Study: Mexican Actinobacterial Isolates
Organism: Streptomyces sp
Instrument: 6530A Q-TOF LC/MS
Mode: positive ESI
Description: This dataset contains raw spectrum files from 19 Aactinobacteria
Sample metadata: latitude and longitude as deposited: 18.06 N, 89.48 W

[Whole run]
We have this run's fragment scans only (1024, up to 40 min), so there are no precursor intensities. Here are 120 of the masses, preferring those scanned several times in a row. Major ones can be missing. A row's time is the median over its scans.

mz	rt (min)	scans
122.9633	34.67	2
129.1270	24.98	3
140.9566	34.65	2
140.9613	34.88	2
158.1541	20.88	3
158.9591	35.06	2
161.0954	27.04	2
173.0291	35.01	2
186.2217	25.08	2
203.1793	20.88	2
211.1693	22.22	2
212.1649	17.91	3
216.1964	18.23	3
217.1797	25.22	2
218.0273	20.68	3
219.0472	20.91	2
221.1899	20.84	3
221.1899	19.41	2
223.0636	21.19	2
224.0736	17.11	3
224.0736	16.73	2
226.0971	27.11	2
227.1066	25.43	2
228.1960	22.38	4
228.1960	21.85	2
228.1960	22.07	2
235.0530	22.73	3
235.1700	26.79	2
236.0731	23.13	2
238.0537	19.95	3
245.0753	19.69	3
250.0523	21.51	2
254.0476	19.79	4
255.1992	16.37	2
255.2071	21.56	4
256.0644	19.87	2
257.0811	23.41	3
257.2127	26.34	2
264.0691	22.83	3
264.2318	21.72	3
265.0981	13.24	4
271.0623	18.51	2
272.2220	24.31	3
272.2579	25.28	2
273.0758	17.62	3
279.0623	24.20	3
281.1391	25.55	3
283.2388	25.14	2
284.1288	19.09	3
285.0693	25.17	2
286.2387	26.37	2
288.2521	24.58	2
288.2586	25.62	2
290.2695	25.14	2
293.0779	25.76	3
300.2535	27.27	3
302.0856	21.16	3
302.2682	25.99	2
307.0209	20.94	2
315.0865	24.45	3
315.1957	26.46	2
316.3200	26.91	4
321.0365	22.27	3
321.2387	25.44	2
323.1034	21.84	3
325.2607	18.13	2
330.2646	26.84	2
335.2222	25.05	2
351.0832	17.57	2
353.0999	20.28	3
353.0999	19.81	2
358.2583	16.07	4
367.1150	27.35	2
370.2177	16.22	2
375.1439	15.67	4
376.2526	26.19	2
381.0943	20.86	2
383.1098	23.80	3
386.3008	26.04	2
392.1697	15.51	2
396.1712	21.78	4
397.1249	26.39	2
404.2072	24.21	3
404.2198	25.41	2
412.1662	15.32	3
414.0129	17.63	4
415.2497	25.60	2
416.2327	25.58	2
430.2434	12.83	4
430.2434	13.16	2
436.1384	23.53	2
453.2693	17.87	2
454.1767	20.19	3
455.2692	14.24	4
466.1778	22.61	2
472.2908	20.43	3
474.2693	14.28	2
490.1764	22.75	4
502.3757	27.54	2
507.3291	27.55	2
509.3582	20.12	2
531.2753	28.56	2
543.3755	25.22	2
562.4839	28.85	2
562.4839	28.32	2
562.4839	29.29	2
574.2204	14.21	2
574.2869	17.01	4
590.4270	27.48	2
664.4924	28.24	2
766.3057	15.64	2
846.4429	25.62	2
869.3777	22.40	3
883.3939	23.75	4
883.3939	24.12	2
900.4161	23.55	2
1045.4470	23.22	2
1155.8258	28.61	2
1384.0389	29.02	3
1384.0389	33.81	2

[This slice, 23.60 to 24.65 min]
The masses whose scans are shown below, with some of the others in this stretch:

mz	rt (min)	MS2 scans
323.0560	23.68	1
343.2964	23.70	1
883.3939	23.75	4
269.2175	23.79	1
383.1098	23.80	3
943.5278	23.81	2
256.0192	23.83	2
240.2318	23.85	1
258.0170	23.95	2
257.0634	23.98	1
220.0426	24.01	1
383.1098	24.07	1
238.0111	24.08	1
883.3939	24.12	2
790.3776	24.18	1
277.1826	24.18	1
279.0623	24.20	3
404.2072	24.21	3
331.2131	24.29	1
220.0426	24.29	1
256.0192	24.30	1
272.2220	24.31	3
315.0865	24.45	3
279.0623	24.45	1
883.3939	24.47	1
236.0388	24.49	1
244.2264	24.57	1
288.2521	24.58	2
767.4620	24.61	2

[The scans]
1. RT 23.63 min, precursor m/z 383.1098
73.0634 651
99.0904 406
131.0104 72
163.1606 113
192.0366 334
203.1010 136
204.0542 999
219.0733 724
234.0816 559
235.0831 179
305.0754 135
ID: Low-mass fragments fit 99.0904 C5H11N2+. Candidate ion formulas, none certain: C16H19N2O9+, score 0.44.

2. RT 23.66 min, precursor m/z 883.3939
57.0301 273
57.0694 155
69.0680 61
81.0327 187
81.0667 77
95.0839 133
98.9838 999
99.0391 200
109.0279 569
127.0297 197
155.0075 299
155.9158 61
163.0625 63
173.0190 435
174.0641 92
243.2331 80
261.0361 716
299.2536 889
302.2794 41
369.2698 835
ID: Low-mass fragments fit 69.0680 C5H9+, 57.0694 C4H9+.

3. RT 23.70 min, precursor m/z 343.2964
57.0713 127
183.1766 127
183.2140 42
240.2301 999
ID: Composition C19H39N2O3+; not identified further. Likely class: Carboxylic acids and derivatives.
Annotated peaks: 240.2301 C15H30NO+; 57.0713 C4H9+

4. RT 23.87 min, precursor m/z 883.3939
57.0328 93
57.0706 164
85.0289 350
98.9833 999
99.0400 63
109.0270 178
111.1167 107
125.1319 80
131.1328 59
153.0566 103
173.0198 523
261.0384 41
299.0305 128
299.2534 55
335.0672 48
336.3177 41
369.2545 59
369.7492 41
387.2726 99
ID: Low-mass fragments fit 125.1319 C9H17+, 111.1167 C8H15+, 85.0289 C4H5O2+, 57.0706 C4H9+, 57.0328 C3H5O+.

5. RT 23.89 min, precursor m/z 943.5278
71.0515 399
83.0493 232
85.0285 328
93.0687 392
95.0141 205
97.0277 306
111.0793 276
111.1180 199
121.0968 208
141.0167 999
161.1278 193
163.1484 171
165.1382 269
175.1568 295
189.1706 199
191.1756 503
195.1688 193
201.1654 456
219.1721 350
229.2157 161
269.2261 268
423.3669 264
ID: Ion formula probably C48H79O18+.
Annotated peaks: 269.2261 C20H29+; 229.2157 C14H29O2+; 219.1721 C15H23O+; 201.1654 C15H21+; 163.1484 C12H19+; 141.0167 C6H5O4+; 111.1180 C8H15+; 111.0793 C7H11O+; 97.0277 C5H5O2+; 95.0141 C5H3O2+; 93.0687 C7H9+; 85.0285 C4H5O2+; 83.0493 C5H7O+

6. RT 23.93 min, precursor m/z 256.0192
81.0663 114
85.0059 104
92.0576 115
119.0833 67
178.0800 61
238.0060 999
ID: Losses from the precursor: H2O to 238.0060. Candidate ion formulas, none certain: C4H12NNaO8P+, score 0.85. If right, neutral C4H12NO8P, [M+Na]+. Under C4H12NNaO8P+: fragments: 238.0060 C4H10NNaO7P+, 85.0059 H6O3P+.

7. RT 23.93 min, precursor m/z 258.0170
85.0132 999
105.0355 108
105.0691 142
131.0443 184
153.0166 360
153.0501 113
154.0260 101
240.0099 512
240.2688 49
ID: Candidate ion formulas, none certain: C11H9NNaO3S+, score 0.08.

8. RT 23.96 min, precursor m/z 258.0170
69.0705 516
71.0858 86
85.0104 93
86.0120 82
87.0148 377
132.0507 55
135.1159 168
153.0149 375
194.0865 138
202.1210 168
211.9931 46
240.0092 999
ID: Candidate ion formulas, none certain: C6H13NO6PS+, score 0.15.

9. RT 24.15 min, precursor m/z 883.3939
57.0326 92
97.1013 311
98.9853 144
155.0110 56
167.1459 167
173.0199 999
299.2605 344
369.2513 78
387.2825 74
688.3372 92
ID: Low-mass fragments fit 97.1013 C7H13+, 57.0326 C3H5O+.

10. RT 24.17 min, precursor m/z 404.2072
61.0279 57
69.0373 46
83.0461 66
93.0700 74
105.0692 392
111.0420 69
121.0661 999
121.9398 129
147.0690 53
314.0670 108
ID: Likely formula C22H26O6 ([M+NH4]+, ion C22H30NO6+).
Annotated peaks: 121.0661 C8H9O+; 111.0420 C6H7O2+; 105.0692 C8H9+; 93.0700 C7H9+; 61.0279 C2H5O2+
Candidates for C22H26O6 [M+NH4]+, with the chance of each: Cc1ccc(C2OC3COC(c4ccc(C)cc4)OC3C(C(O)CO)O2)cc1, p=0.44; Cc1ccc(C2OCC(C(O)C(O)C3COC(c4ccc(C)cc4)O3)O2)cc1, p=0.09; Cc1ccccc1C1OC2COC(c3ccccc3C)OC2C(C(O)CO)O1, p=0.04; Cc1ccc(C2OCC(C3OC(c4ccc(C)cc4)OC3C(O)CO)O2)cc1, p=0.03; none of these, p=0.40

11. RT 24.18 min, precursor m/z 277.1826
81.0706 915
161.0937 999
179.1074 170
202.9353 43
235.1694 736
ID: Likely formula C17H24O3 ([M+H]+, ion C17H25O3+). This scan alone may not settle the call.
Annotated peaks: 235.1694 C15H23O2+; 179.1074 C11H15O2+; 81.0706 C6H9+
Candidates for C17H24O3 [M+H]+, with the chance of each: (2,6-ditert-butyl-4-formylphenyl) acetate, CC(=O)Oc1c(C(C)(C)C)cc(C=O)cc1C(C)(C)C, p=0.05; (2,4-ditert-butyl-6-formylphenyl) acetate, CC(=O)Oc1c(C=O)cc(C(C)(C)C)cc1C(C)(C)C, p=0.03; (3,6-ditert-butyl-2-formylphenyl) acetate, CC(=O)Oc1c(C(C)(C)C)ccc(C(C)(C)C)c1C=O, p=0.03; none of these, p=0.89

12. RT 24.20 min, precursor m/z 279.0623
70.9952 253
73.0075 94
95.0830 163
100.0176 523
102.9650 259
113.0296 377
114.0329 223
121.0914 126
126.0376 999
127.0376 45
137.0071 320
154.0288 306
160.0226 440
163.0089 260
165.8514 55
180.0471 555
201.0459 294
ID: Ion formula probably C13H15N2OS2+.
Annotated peaks: 201.0459 C11H9N2S+; 180.0471 C9H10NOS+; 160.0226 C9H6NS+; 126.0376 C6H8NS+; 102.9650 C3H3S2+; 70.9952 C3H3S+

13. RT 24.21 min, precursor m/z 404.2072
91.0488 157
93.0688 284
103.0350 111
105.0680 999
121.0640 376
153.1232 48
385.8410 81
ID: Likely formula C22H26O6 ([M+NH4]+, ion C22H30NO6+).
Annotated peaks: 121.0640 C8H9O+; 105.0680 C8H9+; 93.0688 C7H9+
Candidates for C22H26O6 [M+NH4]+, with the chance of each: Cc1ccc(C2OC3COC(c4ccc(C)cc4)OC3C(C(O)CO)O2)cc1, p=0.43; Cc1ccc(C2OCC(C(O)C(O)C3COC(c4ccc(C)cc4)O3)O2)cc1, p=0.09; Cc1ccccc1C1OC2COC(c3ccccc3C)OC2C(C(O)CO)O1, p=0.04; Cc1ccc(C2OCC(C3OC(c4ccc(C)cc4)OC3C(O)CO)O2)cc1, p=0.03; none of these, p=0.41

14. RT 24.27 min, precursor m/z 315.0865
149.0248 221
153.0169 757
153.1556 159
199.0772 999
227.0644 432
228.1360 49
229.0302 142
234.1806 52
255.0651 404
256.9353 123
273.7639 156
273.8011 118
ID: [M+H]+ of C17H14O6, probably CC(=O)OC1C(=O)c2c(O)cc(O)cc2OC1c1ccccc1.
Annotated peaks: 255.0651 C15H11O4+ (piece *C1C(=O)c2c(O)cc(O)cc2OC1c1ccccc1); 199.0772 C13H11O2+; 153.0169 C7H5O4+; 149.0248 C8H5O3+
Candidates for C17H14O6 [M+H]+, with the chance of each: CC(=O)OC1C(=O)c2c(O)cc(O)cc2OC1c1ccccc1, p=0.82; none of these, p=0.18

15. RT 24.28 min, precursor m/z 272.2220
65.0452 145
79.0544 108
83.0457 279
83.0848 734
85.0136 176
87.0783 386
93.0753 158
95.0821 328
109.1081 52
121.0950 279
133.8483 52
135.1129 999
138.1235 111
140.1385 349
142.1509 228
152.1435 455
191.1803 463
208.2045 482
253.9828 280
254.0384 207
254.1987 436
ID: Likely formula C15H29NO3 ([M+H]+, ion C15H30NO3+). Much of the strong signal is not assigned to this ion.

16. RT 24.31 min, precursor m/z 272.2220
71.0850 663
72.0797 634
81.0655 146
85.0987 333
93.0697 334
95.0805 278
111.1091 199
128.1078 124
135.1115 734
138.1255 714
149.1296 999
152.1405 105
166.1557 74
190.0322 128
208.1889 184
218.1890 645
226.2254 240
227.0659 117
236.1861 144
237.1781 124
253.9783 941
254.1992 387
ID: Ion formula probably C15H30NO3+. Much of the strong signal is not assigned to this ion.

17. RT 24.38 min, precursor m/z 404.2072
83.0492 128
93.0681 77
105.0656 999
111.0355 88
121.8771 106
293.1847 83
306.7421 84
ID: Ion formula probably C22H30NO6+. Much of the strong signal is not assigned to this ion.

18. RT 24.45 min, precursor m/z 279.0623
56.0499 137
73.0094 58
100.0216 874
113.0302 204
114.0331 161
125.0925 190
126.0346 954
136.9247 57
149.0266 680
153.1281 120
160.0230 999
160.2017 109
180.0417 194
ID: Ion formula probably C13H15N2OS2+.
Annotated peaks: 100.0216 C4H6NS+; 73.0094 C3H5S+; 56.0499 C3H6N+

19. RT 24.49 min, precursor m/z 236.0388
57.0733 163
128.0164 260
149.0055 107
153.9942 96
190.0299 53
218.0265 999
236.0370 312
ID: Losses from the precursor: H2O to 218.0265. Candidate ion formulas, none certain: C11H10NO3S+, score 0.90. If right, neutral C11H9NO3S, [M+H]+. Under C11H10NO3S+: fragment formulas: 218.0265 C11H8NO2S+, 190.0299 C10H8NOS+, 153.9942 C6H4NO2S+, 149.0055 C8H5OS+, 128.0164 C5H6NOS+.

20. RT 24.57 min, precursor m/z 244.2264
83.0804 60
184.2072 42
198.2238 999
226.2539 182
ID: Ion formula probably C14H30NO2+.

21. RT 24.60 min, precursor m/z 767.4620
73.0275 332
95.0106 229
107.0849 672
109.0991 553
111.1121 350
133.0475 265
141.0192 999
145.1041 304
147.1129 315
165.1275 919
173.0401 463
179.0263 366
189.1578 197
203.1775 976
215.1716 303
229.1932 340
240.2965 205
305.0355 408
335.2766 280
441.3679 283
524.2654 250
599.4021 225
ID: Ion formula probably C41H67O13+.
Annotated peaks: 441.3679 C30H49O2+; 229.1932 C17H25+; 203.1775 C15H23+; 165.1275 C11H17O+; 141.0192 C6H5O4+; 133.0475 C5H9O4+; 109.0991 C8H13+; 107.0849 C8H11+; 73.0275 C3H5O2+

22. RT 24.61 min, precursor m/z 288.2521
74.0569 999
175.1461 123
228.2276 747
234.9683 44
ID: Ion formula probably C16H34NO3+. This scan alone may not settle the call. Much of the strong signal is not assigned to this ion.

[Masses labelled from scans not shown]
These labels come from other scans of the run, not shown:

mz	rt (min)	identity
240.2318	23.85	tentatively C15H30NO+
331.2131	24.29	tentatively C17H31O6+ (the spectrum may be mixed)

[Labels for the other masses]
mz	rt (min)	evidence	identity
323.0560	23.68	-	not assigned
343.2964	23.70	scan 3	C19H39N2O3+
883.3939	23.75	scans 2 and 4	not assigned
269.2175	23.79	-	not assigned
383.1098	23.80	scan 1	not assigned
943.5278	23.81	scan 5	tentatively C48H79O18+
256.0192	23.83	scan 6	not assigned
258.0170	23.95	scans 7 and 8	not assigned
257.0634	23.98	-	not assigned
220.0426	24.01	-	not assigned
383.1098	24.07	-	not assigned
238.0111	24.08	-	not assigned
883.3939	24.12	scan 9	not assigned
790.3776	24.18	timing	probably [2M+NH4]+ of the molecule that gives 404.2072 (C22H26O6)
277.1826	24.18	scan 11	probably C17H24O3 [M+H]+
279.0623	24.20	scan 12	tentatively C13H15N2OS2+
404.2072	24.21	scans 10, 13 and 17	probably C22H26O6 [M+NH4]+
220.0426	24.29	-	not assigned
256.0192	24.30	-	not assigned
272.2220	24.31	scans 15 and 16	probably C15H29NO3 [M+H]+ (the spectrum may be mixed)
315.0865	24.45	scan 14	likely CC(=O)OC1C(=O)c2c(O)cc(O)cc2OC1c1ccccc1, C17H14O6 [M+H]+
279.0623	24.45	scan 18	tentatively C13H15N2OS2+
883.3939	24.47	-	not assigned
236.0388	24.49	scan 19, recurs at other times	not assigned (perhaps background, or a peak's tail)
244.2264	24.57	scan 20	tentatively C14H30NO2+
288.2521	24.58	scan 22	tentatively C16H34NO3+ (the spectrum may be mixed)
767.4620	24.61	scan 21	tentatively C41H67O13+

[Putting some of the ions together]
- At 24.21 min, 2 masses probably come from one molecule, C22H26O6: 404.2072 [M+NH4]+ and 790.3776 [2M+NH4]+.